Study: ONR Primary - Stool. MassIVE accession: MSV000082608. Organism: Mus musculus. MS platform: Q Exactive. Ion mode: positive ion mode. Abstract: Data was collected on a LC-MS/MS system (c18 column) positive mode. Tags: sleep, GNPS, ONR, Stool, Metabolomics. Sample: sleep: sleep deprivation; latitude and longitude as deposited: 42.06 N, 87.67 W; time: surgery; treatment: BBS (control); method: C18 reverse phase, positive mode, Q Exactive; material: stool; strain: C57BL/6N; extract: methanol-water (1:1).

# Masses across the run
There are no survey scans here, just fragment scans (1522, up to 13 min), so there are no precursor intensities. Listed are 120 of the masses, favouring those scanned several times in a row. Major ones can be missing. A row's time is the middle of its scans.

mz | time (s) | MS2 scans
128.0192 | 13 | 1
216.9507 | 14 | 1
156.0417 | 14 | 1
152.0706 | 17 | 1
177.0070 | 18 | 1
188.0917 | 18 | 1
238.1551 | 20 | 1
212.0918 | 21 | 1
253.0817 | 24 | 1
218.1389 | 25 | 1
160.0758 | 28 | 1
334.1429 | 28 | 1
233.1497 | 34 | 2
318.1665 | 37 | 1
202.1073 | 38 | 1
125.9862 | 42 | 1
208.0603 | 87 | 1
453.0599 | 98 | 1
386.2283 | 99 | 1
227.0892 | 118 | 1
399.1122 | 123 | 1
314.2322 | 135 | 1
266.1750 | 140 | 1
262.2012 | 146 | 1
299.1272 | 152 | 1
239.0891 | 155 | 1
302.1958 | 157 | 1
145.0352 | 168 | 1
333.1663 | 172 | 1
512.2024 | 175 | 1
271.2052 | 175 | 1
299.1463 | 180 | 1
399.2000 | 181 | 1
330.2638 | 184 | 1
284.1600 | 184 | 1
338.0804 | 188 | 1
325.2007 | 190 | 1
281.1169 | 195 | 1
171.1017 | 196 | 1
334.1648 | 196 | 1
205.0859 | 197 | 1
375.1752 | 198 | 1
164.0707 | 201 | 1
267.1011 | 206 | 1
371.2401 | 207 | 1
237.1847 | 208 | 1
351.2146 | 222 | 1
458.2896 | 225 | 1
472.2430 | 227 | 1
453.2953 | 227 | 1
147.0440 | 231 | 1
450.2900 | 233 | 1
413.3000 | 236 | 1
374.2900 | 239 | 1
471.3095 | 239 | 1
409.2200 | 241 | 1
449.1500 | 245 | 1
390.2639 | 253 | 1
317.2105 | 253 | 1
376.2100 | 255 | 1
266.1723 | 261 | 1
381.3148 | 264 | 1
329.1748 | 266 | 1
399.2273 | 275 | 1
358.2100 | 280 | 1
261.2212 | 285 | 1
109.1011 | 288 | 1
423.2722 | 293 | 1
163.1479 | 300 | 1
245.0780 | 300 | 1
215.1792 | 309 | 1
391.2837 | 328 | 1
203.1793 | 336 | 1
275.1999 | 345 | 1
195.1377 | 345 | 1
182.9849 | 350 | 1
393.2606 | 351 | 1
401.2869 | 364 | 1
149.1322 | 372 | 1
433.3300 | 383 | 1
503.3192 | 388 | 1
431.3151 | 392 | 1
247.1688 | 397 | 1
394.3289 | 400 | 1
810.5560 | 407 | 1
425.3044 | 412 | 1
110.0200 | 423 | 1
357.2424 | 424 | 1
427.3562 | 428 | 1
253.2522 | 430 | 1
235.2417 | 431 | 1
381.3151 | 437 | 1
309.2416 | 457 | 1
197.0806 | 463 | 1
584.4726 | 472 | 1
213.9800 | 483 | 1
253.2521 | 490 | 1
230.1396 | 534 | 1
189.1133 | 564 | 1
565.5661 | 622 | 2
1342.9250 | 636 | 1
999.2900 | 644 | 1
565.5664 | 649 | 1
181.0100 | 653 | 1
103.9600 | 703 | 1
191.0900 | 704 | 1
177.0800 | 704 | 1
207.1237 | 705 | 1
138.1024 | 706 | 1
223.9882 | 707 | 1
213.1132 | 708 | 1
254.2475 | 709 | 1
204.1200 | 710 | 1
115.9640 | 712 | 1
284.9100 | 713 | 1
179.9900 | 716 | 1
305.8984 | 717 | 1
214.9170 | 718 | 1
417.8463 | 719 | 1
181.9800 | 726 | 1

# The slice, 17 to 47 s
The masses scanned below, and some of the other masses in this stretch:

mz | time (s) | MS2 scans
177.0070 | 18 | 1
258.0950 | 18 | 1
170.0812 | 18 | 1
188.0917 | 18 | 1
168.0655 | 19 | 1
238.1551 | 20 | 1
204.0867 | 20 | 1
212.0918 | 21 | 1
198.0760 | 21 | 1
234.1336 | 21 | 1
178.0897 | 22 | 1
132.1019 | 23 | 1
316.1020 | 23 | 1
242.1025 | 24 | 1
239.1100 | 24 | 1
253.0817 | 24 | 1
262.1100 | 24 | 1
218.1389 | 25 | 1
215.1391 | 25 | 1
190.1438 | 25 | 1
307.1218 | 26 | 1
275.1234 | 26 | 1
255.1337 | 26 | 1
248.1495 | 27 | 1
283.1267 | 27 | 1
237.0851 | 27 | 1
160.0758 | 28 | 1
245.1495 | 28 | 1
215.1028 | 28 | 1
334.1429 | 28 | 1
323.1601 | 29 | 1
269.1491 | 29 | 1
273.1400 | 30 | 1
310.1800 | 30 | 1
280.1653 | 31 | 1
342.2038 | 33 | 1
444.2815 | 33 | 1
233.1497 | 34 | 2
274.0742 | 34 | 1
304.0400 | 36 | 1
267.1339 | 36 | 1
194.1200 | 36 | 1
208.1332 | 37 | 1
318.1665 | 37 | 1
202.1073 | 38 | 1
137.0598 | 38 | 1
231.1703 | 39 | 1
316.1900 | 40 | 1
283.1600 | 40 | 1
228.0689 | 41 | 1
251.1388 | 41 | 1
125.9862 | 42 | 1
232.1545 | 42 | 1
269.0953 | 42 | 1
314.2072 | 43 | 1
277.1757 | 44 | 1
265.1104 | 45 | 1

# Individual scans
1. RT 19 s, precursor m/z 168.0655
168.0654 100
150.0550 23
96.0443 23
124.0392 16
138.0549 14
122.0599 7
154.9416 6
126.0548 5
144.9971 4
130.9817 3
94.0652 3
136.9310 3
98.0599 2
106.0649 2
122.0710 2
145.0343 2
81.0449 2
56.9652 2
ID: Composition C8H10NO3+; not identified further.
Peaks:
94.0652 = C6H8N+ (C2H2O3 lost)
96.0443 = C5H6NO+ (C3H4O2 lost)
98.0599 = C5H8NO+ (C3H2O2 lost)
106.0649 = C7H8N+ (CH2O3 lost)
122.0599 = C7H8NO+ (CH2O2 lost)
124.0392 = C6H6NO2+ (C2H4O lost)
126.0548 = C6H8NO2+ (C2H2O lost)
138.0549 = C7H8NO2+ (CH2O lost)
150.0550 = C8H8NO2+ (H2O lost)
168.0654 = C8H10NO3+ (precursor)

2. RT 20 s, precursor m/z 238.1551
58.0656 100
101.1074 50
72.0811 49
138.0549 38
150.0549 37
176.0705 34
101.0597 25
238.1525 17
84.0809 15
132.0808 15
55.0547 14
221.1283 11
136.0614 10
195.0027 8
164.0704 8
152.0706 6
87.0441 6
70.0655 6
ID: Composition C12H20N3O2+; not identified further.
Peaks:
55.0547 = C4H7+ (C8H13N3O2 lost)
58.0656 = C3H8N+ (C9H12N2O2 lost)
70.0655 = C4H8N+ (C8H12N2O2 lost)
72.0811 = C4H10N+ (C8H10N2O2 lost)
84.0809 = C5H10N+ (C7H10N2O2 lost)
87.0441 = C4H7O2+ (C8H13N3 lost)
101.0597 = C5H9O2+ (C7H11N3 lost)
101.1074 = C5H13N2+ (C7H7NO2 lost)
132.0808 = C9H10N+ (C3H10N2O2 lost)
138.0549 = C7H8NO2+ (C5H12N2 lost)
150.0549 = C8H8NO2+ (C4H12N2 lost)
152.0706 = C8H10NO2+ (C4H10N2 lost)
164.0704 = C9H10NO2+ (C3H10N2 lost)
221.1283 = C12H17N2O2+ (NH3 lost)
238.1525 = C12H20N3O2+ (precursor)

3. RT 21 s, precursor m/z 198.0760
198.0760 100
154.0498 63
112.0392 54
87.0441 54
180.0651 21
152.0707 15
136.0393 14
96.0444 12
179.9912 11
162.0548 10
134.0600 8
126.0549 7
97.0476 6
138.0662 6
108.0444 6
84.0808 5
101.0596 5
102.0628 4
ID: Composition C9H12NO4+; not identified further.
Peaks:
84.0808 = C5H10N+ (C4H2O4 lost)
87.0441 = C4H7O2+ (C5H5NO2 lost)
96.0444 = C5H6NO+ (C4H6O3 lost)
101.0596 = C5H9O2+ (C4H3NO2 lost)
108.0444 = C6H6NO+ (C3H6O3 lost)
112.0392 = C5H6NO2+ (C4H6O2 lost)
126.0549 = C6H8NO2+ (C3H4O2 lost)
134.0600 = C8H8NO+ (CH2O2 + H2O lost)
136.0393 = C7H6NO2+ (C2H6O2 lost)
152.0707 = C8H10NO2+ (CH2O2 lost)
154.0498 = C7H8NO3+ (C2H4O lost)
162.0548 = C9H8NO2+ (2 H2O lost)
180.0651 = C9H10NO3+ (H2O lost)
198.0760 = C9H12NO4+ (precursor)
Candidates for C9H11NO4 [M+H]+, with the chance of each:
CC(O)C1C(=O)N2C(C(=O)O)=CCC12 37%
something else 63%

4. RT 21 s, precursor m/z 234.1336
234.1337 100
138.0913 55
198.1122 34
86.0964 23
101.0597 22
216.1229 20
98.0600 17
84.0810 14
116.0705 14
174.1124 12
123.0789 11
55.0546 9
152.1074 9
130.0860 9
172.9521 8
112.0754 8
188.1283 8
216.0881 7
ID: Ion C10H20NO5+, likely [M+H]+ of C10H19NO5; structure open.
Peaks:
55.0546 = C4H7+ (C6H13NO5 lost)
84.0810 = C5H10N+ (C5H10O5 lost)
86.0964 = C5H12N+ (C5H8O5 lost)
98.0600 = C5H8NO+ (C5H12O4 lost)
101.0597 = C5H9O2+ (C5H11NO3 lost)
112.0754 = C6H10NO+ (C4H10O4 lost)
116.0705 = C5H10NO2+ (C5H10O3 lost)
130.0860 = C6H12NO2+ (C4H8O3 lost)
138.0913 = C8H12NO+
152.1074 = C9H14NO+
174.1124 = C8H16NO3+ (C2H4O2 lost)
188.1283 = C9H18NO3+ (CH2O2 lost)
198.1122 = C10H16NO3+ (2 H2O lost)
216.1229 = C10H18NO4+ (H2O lost)
234.1337 = C10H20NO5+ (precursor)

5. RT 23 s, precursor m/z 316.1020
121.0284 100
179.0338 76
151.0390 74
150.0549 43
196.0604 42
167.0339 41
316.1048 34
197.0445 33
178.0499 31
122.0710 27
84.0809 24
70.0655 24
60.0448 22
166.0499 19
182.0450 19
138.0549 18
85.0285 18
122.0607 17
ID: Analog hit: N-acetylneuraminate | CC(=O)NC1C(O)CC(O)(C(=O)O)OC1C(O)C(O)CO | [M+H-2H2O]+ | delta +42.0106 | +C2H2O. That gives C13H18NO8+. The link is tentative.
Peaks:
60.0448 = C2H6NO+
85.0285 = C4H5O2+
121.0284 = C7H5O2+ (C6H13NO6 lost)
122.0607 = C7H8NO+ (C6H10O7 lost)
138.0549 = C7H8NO2+ (C6H10O6 lost)
150.0549 = C8H8NO2+ (C5H10O6 lost)
151.0390 = C8H7O3+ (C5H11NO5 lost)
166.0499 = C8H8NO3+ (C5H10O5 lost)
167.0339 = C8H7O4+ (C5H11NO4 lost)
178.0499 = C9H8NO3+ (C4H10O5 lost)
179.0338 = C9H7O4+ (C4H11NO4 lost)
182.0450 = C8H8NO4+ (C5H10O4 lost)
196.0604 = C9H10NO4+ (C4H8O4 lost)
197.0445 = C9H9O5+ (C4H9NO3 lost)
316.1048 = C13H18NO8+ (precursor)

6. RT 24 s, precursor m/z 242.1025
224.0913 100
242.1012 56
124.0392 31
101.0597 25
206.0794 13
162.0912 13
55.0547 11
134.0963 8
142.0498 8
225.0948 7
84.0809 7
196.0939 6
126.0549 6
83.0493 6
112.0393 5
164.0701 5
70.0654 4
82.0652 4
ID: Composition C11H16NO5+; not identified further.
Peaks:
55.0547 = C4H7+ (C7H9NO5 lost)
70.0654 = C4H8N+ (C7H8O5 lost)
82.0652 = C5H8N+ (C6H8O5 lost)
83.0493 = C5H7O+ (C6H9NO4 lost)
84.0809 = C5H10N+ (C6H6O5 lost)
101.0597 = C5H9O2+ (C6H7NO3 lost)
112.0393 = C5H6NO2+ (C6H10O3 lost)
124.0392 = C6H6NO2+ (C5H10O3 lost)
126.0549 = C6H8NO2+ (C5H8O3 lost)
134.0963 = C9H12N+ (C2H4O5 lost)
142.0498 = C6H8NO3+ (C5H8O2 lost)
162.0912 = C10H12NO+ (CH4O4 lost)
164.0701 = C9H10NO2+ (C2H6O3 lost)
224.0913 = C11H14NO4+ (H2O lost)
242.1012 = C11H16NO5+ (precursor)

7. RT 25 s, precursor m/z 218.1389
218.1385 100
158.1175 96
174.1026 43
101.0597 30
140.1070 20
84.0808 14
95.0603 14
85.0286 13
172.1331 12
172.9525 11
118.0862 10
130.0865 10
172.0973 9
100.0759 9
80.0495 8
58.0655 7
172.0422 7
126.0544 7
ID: Composition C10H20NO4+; not identified further. Likely class: Carboxylic acids and derivatives.
Peaks:
58.0655 = C3H8N+ (C7H12O4 lost)
80.0495 = C5H6N+
84.0808 = C5H10N+ (C5H10O4 lost)
85.0286 = C4H5O2+ (C6H15NO2 lost)
100.0759 = C5H10NO+ (C5H10O3 lost)
101.0597 = C5H9O2+ (C5H11NO2 lost)
118.0862 = C5H12NO2+ (C5H8O2 lost)
130.0865 = C6H12NO2+ (C4H8O2 lost)
140.1070 = C8H14NO+ (C2H6O3 lost)
158.1175 = C8H16NO2+ (C2H4O2 lost)
172.0973 = C8H14NO3+ (C2H6O lost)
172.1331 = C9H18NO2+ (CH2O2 lost)
218.1385 = C10H20NO4+ (precursor)

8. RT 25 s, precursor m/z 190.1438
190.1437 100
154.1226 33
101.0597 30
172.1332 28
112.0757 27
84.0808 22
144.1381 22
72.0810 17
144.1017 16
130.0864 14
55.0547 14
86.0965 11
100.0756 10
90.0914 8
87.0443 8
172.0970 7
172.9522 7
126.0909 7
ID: Ion C9H20NO3+, likely [M+H]+ of C9H19NO3; structure open.
Peaks:
55.0547 = C4H7+ (C5H13NO3 lost)
72.0810 = C4H10N+ (C5H10O3 lost)
84.0808 = C5H10N+ (C4H10O3 lost)
86.0965 = C5H12N+ (C4H8O3 lost)
87.0443 = C4H7O2+ (C5H13NO lost)
90.0914 = C4H12NO+ (C5H8O2 lost)
100.0756 = C5H10NO+ (C4H10O2 lost)
101.0597 = C5H9O2+ (C4H11NO lost)
112.0757 = C6H10NO+
126.0909 = C7H12NO+
130.0864 = C6H12NO2+ (C3H8O lost)
144.1017 = C7H14NO2+ (C2H6O lost)
144.1381 = C8H18NO+ (CH2O2 lost)
154.1226 = C9H16NO+ (2 H2O lost)
172.1332 = C9H18NO2+ (H2O lost)
190.1437 = C9H20NO3+ (precursor)
Candidates for C9H19NO3 [M+H]+, with the chance of each:
CC(O)C(C)NCCCCC(=O)O (in silico) 8%
5-(4-hydroxybutylamino)pentanoic acid, O=C(O)CCCCNCCCCO 7%
something else 85%

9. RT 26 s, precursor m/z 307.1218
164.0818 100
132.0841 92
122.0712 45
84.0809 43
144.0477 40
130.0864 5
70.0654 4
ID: Ion C14H19N4O2S+, likely [M]+ of C14H19N4O2S; structure open.
Peaks:
84.0809 = C5H10N+
122.0712 = C6H8N3+ (C8H11NO2S lost)
130.0864 = C6H12NO2+ (C8H7N3S lost)
132.0841 = C6H14NS+ (C8H5N3O2 lost)
144.0477 = C6H10NOS+ (C8H9N3O lost)
164.0818 = C8H10N3O+ (C6H9NOS lost)
Candidates for C14H19N4O2S [M]+, with the chance of each:
CC(=O)OCCc1sc[n+](Cc2cnc(C)nc2N)c1C 23%
CC(=O)Nc1nc(C)ncc1C[n+]1csc(CCO)c1C (in silico) 13%
CC(=O)Nc1ccc(C[n+]2csc(CCO)c2C)c(N)n1 4%
something else 60%

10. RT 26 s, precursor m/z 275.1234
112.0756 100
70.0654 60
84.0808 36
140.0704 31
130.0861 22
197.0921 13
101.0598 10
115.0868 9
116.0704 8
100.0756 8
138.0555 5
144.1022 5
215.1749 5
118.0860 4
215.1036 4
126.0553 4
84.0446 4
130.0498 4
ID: Ion C11H19N2O6+, likely [M+H]+ of C11H18N2O6; structure open. Likely class: Carboxylic acids and derivatives.
Peaks:
70.0654 = C4H8N+
84.0446 = C4H6NO+ (C7H13NO5 lost)
84.0808 = C5H10N+ (C6H9NO6 lost)
100.0756 = C5H10NO+ (C6H9NO5 lost)
101.0598 = C5H9O2+ (C6H10N2O4 lost)
112.0756 = C6H10NO+ (C5H9NO5 lost)
115.0868 = C5H11N2O+ (C6H8O5 lost)
116.0704 = C5H10NO2+ (C6H9NO4 lost)
118.0860 = C5H12NO2+ (C6H7NO4 lost)
126.0553 = C6H8NO2+ (C5H11NO4 lost)
130.0861 = C6H12NO2+ (C5H7NO4 lost)
138.0555 = C7H8NO2+ (C4H11NO4 lost)
140.0704 = C7H10NO2+ (C4H9NO4 lost)
144.1022 = C7H14NO2+ (C4H5NO4 lost)
197.0921 = C9H13N2O3+ (C2H6O3 lost)
Candidates for C11H18N2O6 [M+H]+, with the chance of each:
CC(=O)NCCCC(NC(=O)CCC(=O)O)C(=O)O (in silico) 9%
CC(=O)NC(CCCNC(=O)CCC(=O)O)C(=O)O (in silico) 6%
something else 85%

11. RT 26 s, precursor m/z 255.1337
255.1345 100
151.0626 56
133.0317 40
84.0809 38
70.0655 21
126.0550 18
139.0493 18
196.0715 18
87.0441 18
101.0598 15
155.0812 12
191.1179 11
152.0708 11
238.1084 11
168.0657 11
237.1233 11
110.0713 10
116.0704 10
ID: Ion C12H19N2O4+, likely [M+H]+ of C12H18N2O4; structure open. Likely class: Carboxylic acids and derivatives.
Peaks:
70.0655 = C4H8N+ (C8H11NO4 lost)
84.0809 = C5H10N+ (C7H9NO4 lost)
87.0441 = C4H7O2+ (C8H12N2O2 lost)
101.0598 = C5H9O2+ (C7H10N2O2 lost)
116.0704 = C5H10NO2+ (C7H9NO2 lost)
126.0550 = C6H8NO2+ (C6H11NO2 lost)
139.0493 = C6H7N2O2+ (C6H12O2 lost)
151.0626 = C8H9NO2+•
152.0708 = C8H10NO2+ (C4H9NO2 lost)
155.0812 = C7H11N2O2+ (C5H8O2 lost)
168.0657 = C8H10NO3+ (C4H9NO lost)
191.1179 = C11H15N2O+ (CH2O2 + H2O lost)
237.1233 = C12H17N2O3+ (H2O lost)
238.1084 = C12H16NO4+ (NH3 lost)
255.1345 = C12H19N2O4+ (precursor)
Candidates for C12H18N2O4 [M+H]+, with the chance of each:
Pyridosine, Cc1cc(=O)c(O)cn1CCCCC(N)C(=O)O 17%
Furosine, NC(CCCCNCC(=O)c1ccco1)C(=O)O 7%
Cc1c(O)c(=O)ccn1CCCCC(N)C(=O)O 4%
something else 72%

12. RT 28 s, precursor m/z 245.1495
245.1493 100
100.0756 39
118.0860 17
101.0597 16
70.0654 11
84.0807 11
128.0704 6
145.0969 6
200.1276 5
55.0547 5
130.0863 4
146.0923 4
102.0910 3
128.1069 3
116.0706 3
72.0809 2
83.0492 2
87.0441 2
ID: Composition C11H21N2O4+; not identified further. Likely class: Carboxylic acids and derivatives.
Peaks:
55.0547 = C4H7+ (C7H14N2O4 lost)
70.0654 = C4H8N+ (C7H13NO4 lost)
72.0809 = C4H10N+ (C7H11NO4 lost)
83.0492 = C5H7O+ (C6H14N2O3 lost)
84.0807 = C5H10N+ (C6H11NO4 lost)
87.0441 = C4H7O2+ (C7H14N2O2 lost)
100.0756 = C5H10NO+ (C6H11NO3 lost)
101.0597 = C5H9O2+ (C6H12N2O2 lost)
102.0910 = C5H12NO+ (C6H9NO3 lost)
116.0706 = C5H10NO2+ (C6H11NO2 lost)
118.0860 = C5H12NO2+ (C6H9NO2 lost)
128.0704 = C6H10NO2+ (C5H11NO2 lost)
128.1069 = C7H14NO+ (C4H7NO3 lost)
130.0863 = C6H12NO2+ (C5H9NO2 lost)
145.0969 = C6H13N2O2+ (C5H8O2 lost)
200.1276 = C10H18NO3+ (CH3NO lost)
245.1493 = C11H21N2O4+ (precursor)

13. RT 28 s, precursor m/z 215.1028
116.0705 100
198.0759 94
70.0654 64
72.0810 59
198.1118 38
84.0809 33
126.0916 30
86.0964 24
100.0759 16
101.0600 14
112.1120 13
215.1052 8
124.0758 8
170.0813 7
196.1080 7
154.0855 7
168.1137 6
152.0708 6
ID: Ion C9H15N2O4+, likely [M+H]+ of C9H14N2O4; structure open. Likely class: Carboxylic acids and derivatives.
Peaks:
70.0654 = C4H8N+ (C5H7NO4 lost)
72.0810 = C4H10N+ (C5H5NO4 lost)
84.0809 = C5H10N+ (C4H5NO4 lost)
86.0964 = C5H12N+ (C4H3NO4 lost)
100.0759 = C5H10NO+ (C4H5NO3 lost)
101.0600 = C5H9O2+ (C4H6N2O2 lost)
112.1120 = C7H14N+ (C2HNO4 lost)
116.0705 = C5H10NO2+ (C4H5NO2 lost)
124.0758 = C7H10NO+ (C2H5NO3 lost)
126.0916 = C7H12NO+ (C2H3NO3 lost)
152.0708 = C8H10NO2+ (CH5NO2 lost)
154.0855 = C8H12NO2+ (CH3NO2 lost)
170.0813 = C8H12NO3+ (CH3NO lost)
198.0759 = C9H12NO4+ (NH3 lost)
Candidates for C9H14N2O4 [M+H]+, with the chance of each:
NC(=O)CCC(=O)N1CCCC1C(=O)O (in silico) 16%
something else 84%

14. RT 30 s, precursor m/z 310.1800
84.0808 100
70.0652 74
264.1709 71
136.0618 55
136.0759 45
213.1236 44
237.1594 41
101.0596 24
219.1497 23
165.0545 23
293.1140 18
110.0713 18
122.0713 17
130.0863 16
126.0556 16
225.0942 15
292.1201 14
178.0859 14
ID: Small ions: 136.0759 C8H10NO+, 136.0618 C5H6N5+, 130.0863 C6H12NO2+, 126.0556 C6H8NO2+, 122.0713 C6H8N3+, 110.0713 C5H8N3+, 101.0596 C5H9O2+, 84.0808 C5H10N+, 70.0652 C4H8N+. Possible markers: 136.0759 (tyrosine immonium), 136.0618 (protonated adenine), 110.0713 (histidine immonium).

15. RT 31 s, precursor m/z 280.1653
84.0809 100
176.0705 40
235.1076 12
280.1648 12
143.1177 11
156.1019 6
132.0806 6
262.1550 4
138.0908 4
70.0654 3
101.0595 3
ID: Composition C14H22N3O3+; not identified further.
Peaks:
84.0809 = C5H10N+ (C9H12N2O3 lost)
132.0806 = C9H10N+ (C5H12N2O3 lost)
143.1177 = C7H15N2O+ (C7H7NO2 lost)
156.1019 = C8H14NO2+ (C6H8N2O lost)
176.0705 = C10H10NO2+ (C4H12N2O lost)
235.1076 = C12H15N2O3+ (C2H7N lost)
262.1550 = C14H20N3O2+ (H2O lost)
280.1648 = C14H22N3O3+ (precursor)

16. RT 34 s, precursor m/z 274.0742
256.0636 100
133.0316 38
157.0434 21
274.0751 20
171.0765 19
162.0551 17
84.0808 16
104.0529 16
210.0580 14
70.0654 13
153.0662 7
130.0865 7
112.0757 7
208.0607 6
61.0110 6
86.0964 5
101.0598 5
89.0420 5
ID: Ion C11H16NO5S+, likely [M+H]+ of C11H15NO5S; structure open. Likely class: Carboxylic acids and derivatives.
Peaks:
61.0110 = C2H5S+
70.0654 = C4H8N+
84.0808 = C5H10N+ (C6H6O5S lost)
86.0964 = C5H12N+ (C6H4O5S lost)
89.0420 = C4H9S+ (C7H7NO5 lost)
101.0598 = C5H9O2+ (C6H7NO3S lost)
104.0529 = C4H10NS+ (C7H6O5 lost)
112.0757 = C6H10NO+ (C5H6O4S lost)
130.0865 = C6H12NO2+ (C5H4O3S lost)
133.0316 = C5H9O2S+ (C6H7NO3 lost)
162.0551 = C9H8NO2+
208.0607 = C10H10NO4+
210.0580 = C10H12NO2S+ (CH2O2 + H2O lost)
256.0636 = C11H14NO4S+ (H2O lost)
274.0751 = C11H16NO5S+ (precursor)
Candidates for C11H15NO5S [M+H]+, with the chance of each:
CSCCC(NC(=O)c1ccc(CO)o1)C(=O)O (in silico) 16%
something else 84%

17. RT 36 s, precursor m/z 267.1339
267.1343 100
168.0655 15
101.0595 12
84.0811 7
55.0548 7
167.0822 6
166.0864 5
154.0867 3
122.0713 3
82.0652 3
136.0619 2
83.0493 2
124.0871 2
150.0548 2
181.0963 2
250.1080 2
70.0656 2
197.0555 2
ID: Composition C13H19N2O4+; not identified further.
Peaks:
55.0548 = C4H7+
70.0656 = C4H8N+ (C9H11NO4 lost)
82.0652 = C5H8N+ (C8H11NO4 lost)
83.0493 = C5H7O+ (C8H12N2O3 lost)
84.0811 = C5H10N+ (C8H9NO4 lost)
101.0595 = C5H9O2+ (C8H10N2O2 lost)
150.0548 = C8H8NO2+ (C5H11NO2 lost)
154.0867 = C8H12NO2+ (C5H7NO2 lost)
166.0864 = C9H12NO2+ (C4H7NO2 lost)
167.0822 = C8H11N2O2+ (C5H8O2 lost)
168.0655 = C8H10NO3+ (C5H9NO lost)
181.0963 = C9H13N2O2+ (C4H6O2 lost)
197.0555 = C8H9N2O4+ (C5H10 lost)
250.1080 = C13H16NO4+ (NH3 lost)
267.1343 = C13H19N2O4+ (precursor)

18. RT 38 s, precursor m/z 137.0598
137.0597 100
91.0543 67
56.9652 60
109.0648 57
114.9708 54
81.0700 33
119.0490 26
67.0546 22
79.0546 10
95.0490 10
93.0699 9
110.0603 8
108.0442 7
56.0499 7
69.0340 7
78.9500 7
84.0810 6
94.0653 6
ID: Composition C8H9O2+; not identified further.
Peaks:
67.0546 = C5H7+ (C3H2O2 lost)
69.0340 = C4H5O+ (C4H4O lost)
79.0546 = C6H7+ (C2H2O2 lost)
81.0700 = C6H9+ (C2O2 lost)
91.0543 = C7H7+ (CH2O2 lost)
93.0699 = C7H9+ (CO2 lost)
95.0490 = C6H7O+ (C2H2O lost)
109.0648 = C7H9O+ (CO lost)
119.0490 = C8H7O+ (H2O lost)
137.0597 = C8H9O2+ (precursor)

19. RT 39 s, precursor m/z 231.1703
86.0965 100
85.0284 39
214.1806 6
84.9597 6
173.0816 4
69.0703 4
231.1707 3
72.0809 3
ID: Ion C11H23N2O3+, likely [M+H]+ of C11H22N2O3; structure open. Likely class: Carboxylic acids and derivatives.
Peaks:
85.0284 = C4H5O2+ (C7H18N2O lost)
86.0965 = C5H12N+ (C6H11NO3 lost)
231.1707 = C11H23N2O3+ (precursor)
Candidates for C11H22N2O3 [M+H]+, with the chance of each:
H-Ile-Val-OH, CCC(C)C(N)C(=O)NC(C(=O)O)C(C)C 11%
Leucylvaline, CC(C)CC(N)C(=O)NC(C(=O)O)C(C)C 5%
something else 84%

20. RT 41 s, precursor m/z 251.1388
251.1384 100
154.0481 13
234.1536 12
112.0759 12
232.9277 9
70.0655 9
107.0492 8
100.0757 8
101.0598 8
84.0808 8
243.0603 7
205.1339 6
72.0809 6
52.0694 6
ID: Tentative composition C13H19N2O3+.
Peaks:
70.0655 = C4H8N+ (C9H11NO3 lost)
72.0809 = C4H10N+ (C9H9NO3 lost)
84.0808 = C5H10N+ (C8H9NO3 lost)
100.0757 = C5H10NO+ (C8H9NO2 lost)
101.0598 = C5H9O2+ (C8H10N2O lost)
107.0492 = C7H7O+ (C6H12N2O2 lost)
112.0759 = C6H10NO+ (C7H9NO2 lost)
205.1339 = C12H17N2O+ (CH2O2 lost)
251.1384 = C13H19N2O3+ (precursor)

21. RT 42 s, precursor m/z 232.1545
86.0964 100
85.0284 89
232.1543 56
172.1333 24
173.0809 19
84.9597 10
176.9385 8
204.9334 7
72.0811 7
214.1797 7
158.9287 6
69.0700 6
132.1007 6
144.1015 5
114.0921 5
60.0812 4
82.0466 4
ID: Lipid: CAR 4:0 (C11H21NO4, [M+H]+). Branching and the place of the chain on the backbone are not determined.
Peaks:
60.0812 = C3H10N+ (C8H12O4 lost)
69.0700 = C5H9+ (C6H13NO4 lost)
72.0811 = C4H10N+ (C7H12O4 lost)
85.0284 = C4H5O2+ (C7H17NO2 lost)
86.0964 = C5H12N+ (C6H10O4 lost)
114.0921 = C6H12NO+ (C5H10O3 lost)
144.1015 = C7H14NO2+ (C4H8O2 lost)
172.1333 = C9H18NO2+ (C2H4O2 lost)
173.0809 = C8H13O4+ (C3H9N lost)
232.1543 = C11H22NO4+ (precursor)

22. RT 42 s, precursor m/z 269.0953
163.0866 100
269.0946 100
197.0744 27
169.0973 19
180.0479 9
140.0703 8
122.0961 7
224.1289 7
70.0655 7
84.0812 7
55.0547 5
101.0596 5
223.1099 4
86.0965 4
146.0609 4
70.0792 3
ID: Tentative formulas, best first: C12H17N2O3S+, score 0.89. The first would be C12H16N2O3S as [M+H]+. Assuming C12H17N2O3S+: peaks explained: 197.0744 C9H13N2OS+, 180.0479 C9H10NOS+, 169.0973 C8H13N2O2+, 163.0866 C9H11N2O+, 140.0703 C7H10NO2+, 122.0961 C8H12N+, 101.0596 C5H9O2+, 86.0965 C5H12N+, 84.0812 C5H10N+, 70.0655 C4H8N+, 55.0547 C4H7+.

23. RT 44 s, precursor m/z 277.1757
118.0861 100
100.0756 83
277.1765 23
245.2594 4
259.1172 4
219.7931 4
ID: Tentative composition C12H25N2O5+. Likely class: Carboxylic acids and derivatives.
Peaks:
100.0756 = C5H10NO+ (C7H15NO4 lost)
118.0861 = C5H12NO2+ (C7H13NO3 lost)
277.1765 = C12H25N2O5+ (precursor)
Candidates for C12H24N2O5 [M+H]+, with the chance of each:
CCC(NC(=O)CCN(CCO)CCO)C(=O)OC 12%
6-[[2-[bis(2-hydroxyethyl)amino]acetyl]amino]hexanoic acid, O=C(O)CCCCCNC(=O)CN(CCO)CCO 4%
something else 84%

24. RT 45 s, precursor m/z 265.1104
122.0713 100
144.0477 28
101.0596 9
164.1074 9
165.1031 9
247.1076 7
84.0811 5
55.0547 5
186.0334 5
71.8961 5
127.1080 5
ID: Composition C12H17N4OS+; not identified further. Likely class: Diazines.
Peaks:
55.0547 = C4H7+
84.0811 = C5H10N+ (C7H7N3OS lost)
122.0713 = C6H8N3+ (C6H9NOS lost)
144.0477 = C6H10NOS+ (C6H7N3 lost)
164.1074 = C10H14NO+ (C2H3N3S lost)
165.1031 = C9H13N2O+ (C3H4N2S lost)

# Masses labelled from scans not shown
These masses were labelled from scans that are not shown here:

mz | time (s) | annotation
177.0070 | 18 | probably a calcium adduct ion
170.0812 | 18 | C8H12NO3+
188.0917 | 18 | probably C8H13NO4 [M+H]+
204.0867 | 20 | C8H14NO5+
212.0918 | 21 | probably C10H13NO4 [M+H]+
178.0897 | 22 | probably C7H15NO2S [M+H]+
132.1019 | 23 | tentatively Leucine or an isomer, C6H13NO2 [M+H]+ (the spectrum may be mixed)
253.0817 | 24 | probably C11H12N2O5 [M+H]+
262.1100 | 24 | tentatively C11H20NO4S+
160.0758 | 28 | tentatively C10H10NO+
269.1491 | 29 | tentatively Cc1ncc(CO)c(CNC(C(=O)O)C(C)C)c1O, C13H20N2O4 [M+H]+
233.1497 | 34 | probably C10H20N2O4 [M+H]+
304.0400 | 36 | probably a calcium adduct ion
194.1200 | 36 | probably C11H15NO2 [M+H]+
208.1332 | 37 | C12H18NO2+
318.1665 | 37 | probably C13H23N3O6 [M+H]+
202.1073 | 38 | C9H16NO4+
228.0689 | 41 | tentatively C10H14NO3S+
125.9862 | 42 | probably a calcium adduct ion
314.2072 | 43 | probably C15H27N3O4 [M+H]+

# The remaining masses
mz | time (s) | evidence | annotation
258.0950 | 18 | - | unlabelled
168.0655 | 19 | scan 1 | C8H10NO3+
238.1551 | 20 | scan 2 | C12H20N3O2+
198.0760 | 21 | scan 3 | C9H12NO4+
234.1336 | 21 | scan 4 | probably C10H19NO5 [M+H]+
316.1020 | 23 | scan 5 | C13H18NO8+
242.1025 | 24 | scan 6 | C11H16NO5+
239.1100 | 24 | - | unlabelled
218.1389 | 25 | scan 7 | C10H20NO4+
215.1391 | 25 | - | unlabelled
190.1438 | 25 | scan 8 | probably C9H19NO3 [M+H]+
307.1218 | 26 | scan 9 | probably C14H19N4O2S [M]+
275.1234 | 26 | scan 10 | probably C11H18N2O6 [M+H]+
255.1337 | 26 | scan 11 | probably C12H18N2O4 [M+H]+
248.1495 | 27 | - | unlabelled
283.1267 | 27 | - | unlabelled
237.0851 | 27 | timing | probably [M+Na]+ of the molecule that gives 215.1028 (C9H14N2O4)
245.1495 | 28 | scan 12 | C11H21N2O4+
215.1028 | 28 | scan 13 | probably C9H14N2O4 [M+H]+
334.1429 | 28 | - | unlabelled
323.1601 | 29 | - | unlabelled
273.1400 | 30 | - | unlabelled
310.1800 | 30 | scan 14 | unlabelled
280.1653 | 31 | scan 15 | C14H22N3O3+
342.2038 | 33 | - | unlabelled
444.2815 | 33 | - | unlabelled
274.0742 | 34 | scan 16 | probably C11H15NO5S [M+H]+
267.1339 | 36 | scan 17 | C13H19N2O4+
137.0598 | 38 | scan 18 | C8H9O2+
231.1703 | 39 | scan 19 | probably C11H22N2O3 [M+H]+
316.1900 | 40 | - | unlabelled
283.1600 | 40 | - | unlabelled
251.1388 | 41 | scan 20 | tentatively C13H19N2O3+
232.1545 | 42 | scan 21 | CAR 4:0, C11H21NO4 [M+H]+
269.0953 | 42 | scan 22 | unlabelled
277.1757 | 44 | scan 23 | tentatively C12H25N2O5+
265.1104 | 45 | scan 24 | C12H17N4OS+

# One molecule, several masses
- At 28 s, 2 masses probably come from one molecule, C9H14N2O4: 215.1028 [M+H]+ and 237.0851 [M+Na]+.